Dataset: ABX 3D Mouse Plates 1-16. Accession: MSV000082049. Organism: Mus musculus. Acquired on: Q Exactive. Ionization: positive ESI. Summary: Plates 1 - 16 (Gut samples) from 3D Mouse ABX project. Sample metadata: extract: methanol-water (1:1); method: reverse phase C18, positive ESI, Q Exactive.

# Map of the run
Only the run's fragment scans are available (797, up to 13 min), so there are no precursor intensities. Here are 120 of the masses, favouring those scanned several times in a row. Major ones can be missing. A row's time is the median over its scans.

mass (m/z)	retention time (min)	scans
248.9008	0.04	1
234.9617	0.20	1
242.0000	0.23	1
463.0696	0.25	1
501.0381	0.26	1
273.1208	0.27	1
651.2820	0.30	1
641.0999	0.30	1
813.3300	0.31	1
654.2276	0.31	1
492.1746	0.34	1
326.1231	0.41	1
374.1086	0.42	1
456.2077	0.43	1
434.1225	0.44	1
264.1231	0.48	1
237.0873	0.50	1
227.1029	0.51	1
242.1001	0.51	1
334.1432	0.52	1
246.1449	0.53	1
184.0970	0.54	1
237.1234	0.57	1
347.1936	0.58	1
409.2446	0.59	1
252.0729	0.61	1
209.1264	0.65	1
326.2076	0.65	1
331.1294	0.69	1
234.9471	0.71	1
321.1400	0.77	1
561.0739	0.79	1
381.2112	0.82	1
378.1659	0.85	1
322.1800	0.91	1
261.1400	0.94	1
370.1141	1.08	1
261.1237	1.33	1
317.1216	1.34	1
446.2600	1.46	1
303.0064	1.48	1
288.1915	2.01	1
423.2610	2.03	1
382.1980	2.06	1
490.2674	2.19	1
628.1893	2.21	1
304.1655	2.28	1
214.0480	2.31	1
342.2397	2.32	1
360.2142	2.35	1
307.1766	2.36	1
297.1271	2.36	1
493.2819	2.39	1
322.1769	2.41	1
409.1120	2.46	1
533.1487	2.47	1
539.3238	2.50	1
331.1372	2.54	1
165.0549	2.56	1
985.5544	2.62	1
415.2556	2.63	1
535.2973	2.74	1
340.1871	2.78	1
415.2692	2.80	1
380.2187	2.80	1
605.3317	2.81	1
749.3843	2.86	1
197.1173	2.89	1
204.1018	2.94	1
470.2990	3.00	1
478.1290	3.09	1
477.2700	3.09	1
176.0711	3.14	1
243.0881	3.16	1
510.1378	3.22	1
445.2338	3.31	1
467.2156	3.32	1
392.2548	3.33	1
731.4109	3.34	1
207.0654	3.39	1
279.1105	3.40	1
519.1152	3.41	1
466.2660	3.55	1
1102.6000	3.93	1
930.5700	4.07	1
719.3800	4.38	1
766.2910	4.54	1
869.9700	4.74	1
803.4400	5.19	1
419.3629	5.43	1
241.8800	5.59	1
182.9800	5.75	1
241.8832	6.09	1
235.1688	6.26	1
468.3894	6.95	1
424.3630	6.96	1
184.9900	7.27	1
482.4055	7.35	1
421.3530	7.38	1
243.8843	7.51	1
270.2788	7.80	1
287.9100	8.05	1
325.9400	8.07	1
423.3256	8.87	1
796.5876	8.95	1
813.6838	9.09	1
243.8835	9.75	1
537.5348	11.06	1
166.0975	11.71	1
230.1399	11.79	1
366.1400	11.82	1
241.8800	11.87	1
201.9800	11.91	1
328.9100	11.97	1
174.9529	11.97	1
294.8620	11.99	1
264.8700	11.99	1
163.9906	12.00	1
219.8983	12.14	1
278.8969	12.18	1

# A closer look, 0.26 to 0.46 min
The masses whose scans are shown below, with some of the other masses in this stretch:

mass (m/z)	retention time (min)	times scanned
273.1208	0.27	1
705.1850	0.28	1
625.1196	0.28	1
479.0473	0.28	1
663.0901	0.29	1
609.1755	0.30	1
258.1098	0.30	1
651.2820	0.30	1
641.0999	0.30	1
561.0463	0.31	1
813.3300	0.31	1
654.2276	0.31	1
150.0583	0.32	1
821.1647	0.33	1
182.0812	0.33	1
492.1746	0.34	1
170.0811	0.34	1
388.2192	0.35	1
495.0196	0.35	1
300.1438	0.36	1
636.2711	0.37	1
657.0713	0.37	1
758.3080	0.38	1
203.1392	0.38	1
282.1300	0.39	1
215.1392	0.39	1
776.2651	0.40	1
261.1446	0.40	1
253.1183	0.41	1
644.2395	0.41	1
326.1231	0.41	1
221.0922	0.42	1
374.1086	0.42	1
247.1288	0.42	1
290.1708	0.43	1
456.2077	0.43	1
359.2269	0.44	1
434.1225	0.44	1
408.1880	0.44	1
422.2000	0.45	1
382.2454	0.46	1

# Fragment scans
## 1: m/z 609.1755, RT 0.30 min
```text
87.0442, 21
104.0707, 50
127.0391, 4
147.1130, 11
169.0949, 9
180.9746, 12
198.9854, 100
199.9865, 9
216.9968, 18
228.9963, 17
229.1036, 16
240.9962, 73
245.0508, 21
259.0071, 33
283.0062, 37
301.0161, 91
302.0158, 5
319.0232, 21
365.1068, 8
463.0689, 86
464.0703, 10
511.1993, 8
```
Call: Best ion formula, uncertain: C26H30N6NaO8S+.

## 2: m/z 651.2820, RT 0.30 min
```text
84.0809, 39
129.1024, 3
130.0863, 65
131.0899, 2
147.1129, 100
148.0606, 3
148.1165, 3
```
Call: Formula candidates: C40H40N2NaO5+ 0.23; C24H47N2O18+ 0.22. Low-mass fragments fit 147.1129 C6H15N2O2+, 130.0863 C6H12NO2+, 84.0809 C5H10N+. Possible markers: 84.0809 (lysine or pipecolate immonium).

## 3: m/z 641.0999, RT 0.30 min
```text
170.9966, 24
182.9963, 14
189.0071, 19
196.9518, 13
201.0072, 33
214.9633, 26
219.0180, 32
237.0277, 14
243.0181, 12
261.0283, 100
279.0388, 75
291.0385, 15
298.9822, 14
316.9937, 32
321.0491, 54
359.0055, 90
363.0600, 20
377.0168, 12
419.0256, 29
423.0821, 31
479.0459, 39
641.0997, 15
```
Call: Neutral losses: C6H10O5 to 479.0459, C12H20O10 to 316.9937.

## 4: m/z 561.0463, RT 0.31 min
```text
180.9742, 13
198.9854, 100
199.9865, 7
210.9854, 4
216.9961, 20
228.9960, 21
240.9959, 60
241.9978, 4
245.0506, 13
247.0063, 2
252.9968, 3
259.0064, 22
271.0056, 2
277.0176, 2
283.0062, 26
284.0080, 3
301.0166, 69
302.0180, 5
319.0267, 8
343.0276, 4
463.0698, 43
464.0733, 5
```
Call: Formula candidates: C15H23NaO19P+ 0.09. Neutral losses: H3PO4 to 463.0698.

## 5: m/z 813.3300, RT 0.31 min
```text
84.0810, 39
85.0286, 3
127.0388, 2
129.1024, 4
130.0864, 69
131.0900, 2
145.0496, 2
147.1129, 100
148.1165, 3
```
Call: Best ion formula, uncertain: C36H50N6NaO14+. This ion alone may not settle the call.

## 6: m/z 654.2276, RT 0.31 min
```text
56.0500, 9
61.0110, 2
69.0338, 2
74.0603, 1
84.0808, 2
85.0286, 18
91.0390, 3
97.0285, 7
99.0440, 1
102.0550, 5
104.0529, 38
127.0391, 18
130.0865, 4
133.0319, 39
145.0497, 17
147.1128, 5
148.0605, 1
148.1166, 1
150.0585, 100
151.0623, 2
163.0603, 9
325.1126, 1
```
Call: Formula candidates: C36H36N3O7S+ 0.09. Low-mass fragments fit 127.0391 C6H7O3+, 102.0550 C4H8NO2+, 97.0285 C5H5O2+, 85.0286 C4H5O2+, 56.0500 C3H6N+.

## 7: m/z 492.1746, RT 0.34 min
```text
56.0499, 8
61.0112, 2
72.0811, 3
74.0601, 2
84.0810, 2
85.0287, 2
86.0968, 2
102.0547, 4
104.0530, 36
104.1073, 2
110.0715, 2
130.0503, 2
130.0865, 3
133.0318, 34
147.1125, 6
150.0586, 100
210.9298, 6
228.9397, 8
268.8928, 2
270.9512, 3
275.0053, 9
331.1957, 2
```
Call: Low-mass fragments fit 147.1125 C6H15N2O2+, 56.0499 C3H6N+.

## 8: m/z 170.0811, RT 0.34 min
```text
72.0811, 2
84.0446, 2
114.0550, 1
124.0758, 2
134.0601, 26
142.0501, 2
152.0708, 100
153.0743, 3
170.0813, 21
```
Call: C8H11NO3, seen as [M+H]+; assigned to pyridoxine, Cc1ncc(CO)c(CO)c1O. Class: Pyridines and derivatives.
Ranked candidates for C8H11NO3 [M+H]+:
- pyridoxine, Cc1ncc(CO)c(CO)c1O 0.90
- not listed 0.10

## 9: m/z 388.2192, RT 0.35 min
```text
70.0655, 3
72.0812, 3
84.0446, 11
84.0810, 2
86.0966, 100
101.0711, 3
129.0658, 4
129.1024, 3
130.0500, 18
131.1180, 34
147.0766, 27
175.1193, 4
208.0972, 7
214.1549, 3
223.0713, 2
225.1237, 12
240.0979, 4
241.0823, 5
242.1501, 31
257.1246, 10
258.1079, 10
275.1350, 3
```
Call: Tentatively Leu-Gln-Gln, CC(C)CC(N)C(=O)NC(CCC(N)=O)C(=O)NC(CCC(N)=O)C(=O)O or a related isomer (C16H29N5O6, [M+H]+). Class: Polypeptides.
Ranked candidates for C16H29N5O6 [M+H]+:
- Leu-Gln-Gln, CC(C)CC(N)C(=O)NC(CCC(N)=O)C(=O)NC(CCC(N)=O)C(=O)O 0.18
- not listed 0.82

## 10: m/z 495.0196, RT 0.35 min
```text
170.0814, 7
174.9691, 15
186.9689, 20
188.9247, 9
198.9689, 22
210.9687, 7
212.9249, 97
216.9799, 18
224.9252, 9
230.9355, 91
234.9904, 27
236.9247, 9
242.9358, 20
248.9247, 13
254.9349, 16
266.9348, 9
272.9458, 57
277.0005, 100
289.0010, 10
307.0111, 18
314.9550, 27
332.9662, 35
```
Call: Reads as inorganic or metal-containing ion.

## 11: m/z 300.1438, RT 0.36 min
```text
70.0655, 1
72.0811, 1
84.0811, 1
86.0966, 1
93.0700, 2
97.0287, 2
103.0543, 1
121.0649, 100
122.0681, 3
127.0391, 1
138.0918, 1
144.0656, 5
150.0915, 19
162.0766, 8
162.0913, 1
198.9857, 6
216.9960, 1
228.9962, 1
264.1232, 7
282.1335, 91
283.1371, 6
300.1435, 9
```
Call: C14H22NO6+; most likely C14H21NO6 as [M+H]+. No structure assigned.
Ranked candidates for C14H21NO6 [M+H]+:
- Oc1ccc(CCNCC2(O)OCC(O)C(O)C2O)cc1 (in silico) 0.06
- OCC1OC(O)(CNCCc2ccc(O)cc2)C(O)C1O (in silico) 0.05
- not listed 0.89

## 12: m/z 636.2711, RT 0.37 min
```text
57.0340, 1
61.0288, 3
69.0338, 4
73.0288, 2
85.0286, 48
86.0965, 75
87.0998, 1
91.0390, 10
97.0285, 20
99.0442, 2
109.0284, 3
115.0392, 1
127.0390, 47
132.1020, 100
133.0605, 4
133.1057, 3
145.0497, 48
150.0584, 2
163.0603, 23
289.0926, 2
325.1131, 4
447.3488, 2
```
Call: Formula candidates: C37H38N3O7+ 0.09. Low-mass fragments fit 132.1020 C6H14NO2+, 127.0390 C6H7O3+, 97.0285 C5H5O2+, 86.0965 C5H12N+, 85.0286 C4H5O2+. Possible markers: 86.0965 (leucine or isoleucine immonium).

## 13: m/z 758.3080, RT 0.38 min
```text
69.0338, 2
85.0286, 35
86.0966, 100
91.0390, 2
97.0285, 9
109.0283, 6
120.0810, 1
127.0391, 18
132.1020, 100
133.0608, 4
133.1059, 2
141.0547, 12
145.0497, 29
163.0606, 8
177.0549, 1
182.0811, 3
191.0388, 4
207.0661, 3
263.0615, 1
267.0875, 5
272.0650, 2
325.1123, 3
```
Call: Low-mass fragments fit 141.0547 C7H9O3+, 132.1020 C6H14NO2+, 127.0391 C6H7O3+, 86.0966 C5H12N+, 85.0286 C4H5O2+. Possible markers: 86.0966 (leucine or isoleucine immonium).

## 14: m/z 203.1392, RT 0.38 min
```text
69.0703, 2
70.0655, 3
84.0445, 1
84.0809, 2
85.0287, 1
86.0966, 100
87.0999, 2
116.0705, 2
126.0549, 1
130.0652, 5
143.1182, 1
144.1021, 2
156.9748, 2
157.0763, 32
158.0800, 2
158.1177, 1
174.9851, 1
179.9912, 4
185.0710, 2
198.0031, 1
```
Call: C9H19N2O3+; most likely C9H18N2O3 as [M+H]+. No structure assigned. Class: Carboxylic acids and derivatives.
Ranked candidates for C9H18N2O3 [M+H]+:
- Ala-Ile, CCC(C)C(NC(=O)C(C)N)C(=O)O 0.23
- Ala-Leu, CC(C)CC(NC(=O)C(C)N)C(=O)O 0.04
- not listed 0.73

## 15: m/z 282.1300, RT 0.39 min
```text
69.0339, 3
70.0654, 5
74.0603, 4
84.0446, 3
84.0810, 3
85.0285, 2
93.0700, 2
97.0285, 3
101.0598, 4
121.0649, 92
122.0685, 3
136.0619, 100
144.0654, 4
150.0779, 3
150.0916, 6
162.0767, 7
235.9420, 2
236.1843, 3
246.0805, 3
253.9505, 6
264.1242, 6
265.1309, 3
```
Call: Low-mass fragments fit 136.0619 C5H6N5+. Possible markers: 136.0619 (protonated adenine).

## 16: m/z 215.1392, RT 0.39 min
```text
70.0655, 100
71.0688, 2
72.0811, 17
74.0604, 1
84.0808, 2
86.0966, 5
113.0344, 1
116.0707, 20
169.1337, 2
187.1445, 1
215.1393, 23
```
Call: [M+H]+ of H-Pro-Val-OH (C10H18N2O3); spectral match. CC(C)C(NC(=O)C1CCCN1)C(=O)O. Class: Organic acids and derivatives / Carboxylic acids and derivatives.

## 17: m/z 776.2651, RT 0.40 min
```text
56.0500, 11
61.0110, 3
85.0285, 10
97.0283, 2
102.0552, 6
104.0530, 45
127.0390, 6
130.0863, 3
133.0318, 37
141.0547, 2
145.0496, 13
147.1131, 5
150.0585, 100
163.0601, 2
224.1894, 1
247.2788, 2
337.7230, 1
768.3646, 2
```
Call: Low-mass fragments fit 102.0552 C4H8NO2+, 85.0285 C4H5O2+, 56.0500 C3H6N+.

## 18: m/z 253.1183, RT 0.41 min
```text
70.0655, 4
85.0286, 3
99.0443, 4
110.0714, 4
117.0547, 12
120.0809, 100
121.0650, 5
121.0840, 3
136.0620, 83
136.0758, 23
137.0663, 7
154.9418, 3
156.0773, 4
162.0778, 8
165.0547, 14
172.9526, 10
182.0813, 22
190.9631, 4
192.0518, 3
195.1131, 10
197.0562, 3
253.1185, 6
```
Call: C12H17N2O4+; most likely C12H16N2O4 as [M+H]+. No structure assigned. Class: Carboxylic acids and derivatives.
Ranked candidates for C12H16N2O4 [M+H]+:
- H-Phe-Ser-OH, NC(Cc1ccccc1)C(=O)NC(CO)C(=O)O 0.38
- not listed 0.62

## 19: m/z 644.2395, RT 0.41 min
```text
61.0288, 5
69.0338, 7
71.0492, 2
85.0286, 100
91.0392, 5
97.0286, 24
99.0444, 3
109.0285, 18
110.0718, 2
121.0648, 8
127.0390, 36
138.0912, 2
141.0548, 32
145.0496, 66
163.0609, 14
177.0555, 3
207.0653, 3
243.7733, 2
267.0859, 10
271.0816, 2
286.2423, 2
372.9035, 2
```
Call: Composition C25H42NO18+; not identified further.

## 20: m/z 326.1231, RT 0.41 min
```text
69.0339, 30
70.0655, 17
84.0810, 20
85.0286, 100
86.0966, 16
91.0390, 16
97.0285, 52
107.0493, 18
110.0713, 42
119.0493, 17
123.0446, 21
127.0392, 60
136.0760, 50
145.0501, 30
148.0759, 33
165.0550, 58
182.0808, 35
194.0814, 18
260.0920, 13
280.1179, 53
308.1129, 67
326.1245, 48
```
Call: Tentatively N-Fructosyl tyrosine, O=C(O)C(Cc1ccc(O)cc1)NCC1(O)OC(CO)C(O)C1O or a related isomer (C15H21NO8, [M+H-H2O]+). Class: Carboxylic acids and derivatives.
Ranked candidates for C15H21NO8 [M+H-H2O]+:
- N-Fructosyl tyrosine, O=C(O)C(Cc1ccc(O)cc1)NCC1(O)OC(CO)C(O)C1O 0.24
- N-(1-deoxy-fructopyranos-1-yl)-tyrosine betaine, O=C(O)C(Cc1ccc(O)cc1)NCC1(O)OCC(O)C(O)C1O 0.12
- O=C(O)C(Cc1ccc(O)cc1)NCC(=O)C(O)C(O)C(O)CO 0.08
- O=C(O)C(Cc1ccc(O)cc1)NC1(CO)OC(CO)C(O)C1O 0.07
- not listed 0.49

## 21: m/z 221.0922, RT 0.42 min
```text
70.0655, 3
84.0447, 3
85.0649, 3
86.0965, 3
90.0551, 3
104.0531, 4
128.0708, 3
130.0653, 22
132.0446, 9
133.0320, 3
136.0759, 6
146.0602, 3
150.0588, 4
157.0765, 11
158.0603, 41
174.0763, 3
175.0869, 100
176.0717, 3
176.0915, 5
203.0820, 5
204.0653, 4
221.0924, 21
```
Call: [M+H]+ of C11H12N2O3; best candidate, uncertain: Oxindolylalanine, NC(CC1C(=O)Nc2ccccc21)C(=O)O.
Ranked candidates for C11H12N2O3 [M+H]+:
- Oxindolylalanine, NC(CC1C(=O)Nc2ccccc21)C(=O)O 0.62
- O=C(O)C1CC2c3ccccc3NOC2N1 0.04
- 2-(3-amino-2-oxo-3,4-dihydro-1H-quinolin-4-yl)acetic acid, NC1C(=O)Nc2ccccc2C1CC(=O)O 0.04
- O=C(O)C1CC2(O)c3ccccc3NC2N1 0.03
- not listed 0.27

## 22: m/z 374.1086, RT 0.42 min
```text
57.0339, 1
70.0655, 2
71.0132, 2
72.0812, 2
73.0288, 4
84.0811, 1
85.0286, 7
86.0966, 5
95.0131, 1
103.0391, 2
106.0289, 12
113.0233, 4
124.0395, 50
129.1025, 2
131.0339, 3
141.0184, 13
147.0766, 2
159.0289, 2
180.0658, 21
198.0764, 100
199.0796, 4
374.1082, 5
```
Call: Composition C15H20NO10+; not identified further. Class: Organooxygen compounds.

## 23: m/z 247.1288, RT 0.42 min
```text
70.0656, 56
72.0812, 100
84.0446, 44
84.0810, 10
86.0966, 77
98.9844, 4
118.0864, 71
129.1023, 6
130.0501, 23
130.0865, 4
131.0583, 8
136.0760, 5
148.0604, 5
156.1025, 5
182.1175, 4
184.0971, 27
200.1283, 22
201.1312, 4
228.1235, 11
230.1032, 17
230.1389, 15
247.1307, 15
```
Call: C10H19N2O5+; most likely C10H18N2O5 as [M+H]+. No structure assigned. Class: Carboxylic acids and derivatives.
Ranked candidates for C10H18N2O5 [M+H]+:
- gamma-glutamylvaline, CC(C)C(NC(=O)CCC(N)C(=O)O)C(=O)O 0.47
- H-glu-val-oh, CC(C)C(NC(=O)C(N)CCC(=O)O)C(=O)O 0.06
- 2-amino-5-[[(1S)-1-carboxybutyl]amino]-5-oxopentanoic acid, CCCC(NC(=O)CCC(N)C(=O)O)C(=O)O 0.05
- not listed 0.42

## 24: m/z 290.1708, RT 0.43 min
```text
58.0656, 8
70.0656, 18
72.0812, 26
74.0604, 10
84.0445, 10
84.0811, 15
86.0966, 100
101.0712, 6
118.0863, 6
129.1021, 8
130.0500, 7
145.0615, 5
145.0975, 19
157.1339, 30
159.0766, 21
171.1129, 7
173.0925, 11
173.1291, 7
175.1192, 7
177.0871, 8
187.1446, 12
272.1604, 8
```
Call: C12H24N3O5+; most likely C12H23N3O5 as [M+H]+. No structure assigned.

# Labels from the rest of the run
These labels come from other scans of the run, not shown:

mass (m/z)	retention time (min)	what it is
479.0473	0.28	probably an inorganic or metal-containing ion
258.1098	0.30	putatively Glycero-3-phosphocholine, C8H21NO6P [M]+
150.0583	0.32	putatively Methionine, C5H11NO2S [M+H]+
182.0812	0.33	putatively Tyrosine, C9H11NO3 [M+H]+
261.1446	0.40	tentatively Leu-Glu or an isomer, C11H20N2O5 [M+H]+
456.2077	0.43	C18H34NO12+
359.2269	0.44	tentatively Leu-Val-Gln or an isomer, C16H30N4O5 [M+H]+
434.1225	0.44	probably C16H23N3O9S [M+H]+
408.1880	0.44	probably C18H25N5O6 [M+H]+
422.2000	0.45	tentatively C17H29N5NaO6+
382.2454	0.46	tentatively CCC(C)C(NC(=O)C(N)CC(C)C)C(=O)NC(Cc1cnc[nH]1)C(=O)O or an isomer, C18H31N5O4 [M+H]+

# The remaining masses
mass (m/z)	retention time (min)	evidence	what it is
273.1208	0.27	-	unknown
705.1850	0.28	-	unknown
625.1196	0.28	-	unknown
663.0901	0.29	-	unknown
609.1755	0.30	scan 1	tentatively C26H30N6NaO8S+
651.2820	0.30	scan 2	unknown
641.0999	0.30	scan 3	unknown
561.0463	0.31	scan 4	unknown
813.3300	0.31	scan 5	tentatively C36H50N6NaO14+
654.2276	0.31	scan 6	unknown
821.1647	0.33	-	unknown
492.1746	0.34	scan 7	unknown
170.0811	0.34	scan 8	pyridoxine, C8H11NO3 [M+H]+
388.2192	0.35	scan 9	tentatively Leu-Gln-Gln or an isomer, C16H29N5O6 [M+H]+
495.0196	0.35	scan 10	probably an inorganic or metal-containing ion
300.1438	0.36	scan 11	probably C14H21NO6 [M+H]+
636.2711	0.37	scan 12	unknown
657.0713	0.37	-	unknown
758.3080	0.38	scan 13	unknown
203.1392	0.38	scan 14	probably C9H18N2O3 [M+H]+
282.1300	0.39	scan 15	unknown
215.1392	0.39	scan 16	putatively H-Pro-Val-OH, C10H18N2O3 [M+H]+
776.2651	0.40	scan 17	unknown
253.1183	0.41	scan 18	probably C12H16N2O4 [M+H]+
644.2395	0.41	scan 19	C25H42NO18+
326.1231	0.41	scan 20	tentatively N-Fructosyl tyrosine or an isomer, C15H21NO8 [M+H-H2O]+
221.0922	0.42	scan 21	tentatively Oxindolylalanine, C11H12N2O3 [M+H]+
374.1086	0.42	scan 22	C15H20NO10+
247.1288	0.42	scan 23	probably C10H18N2O5 [M+H]+
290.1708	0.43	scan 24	probably C12H23N3O5 [M+H]+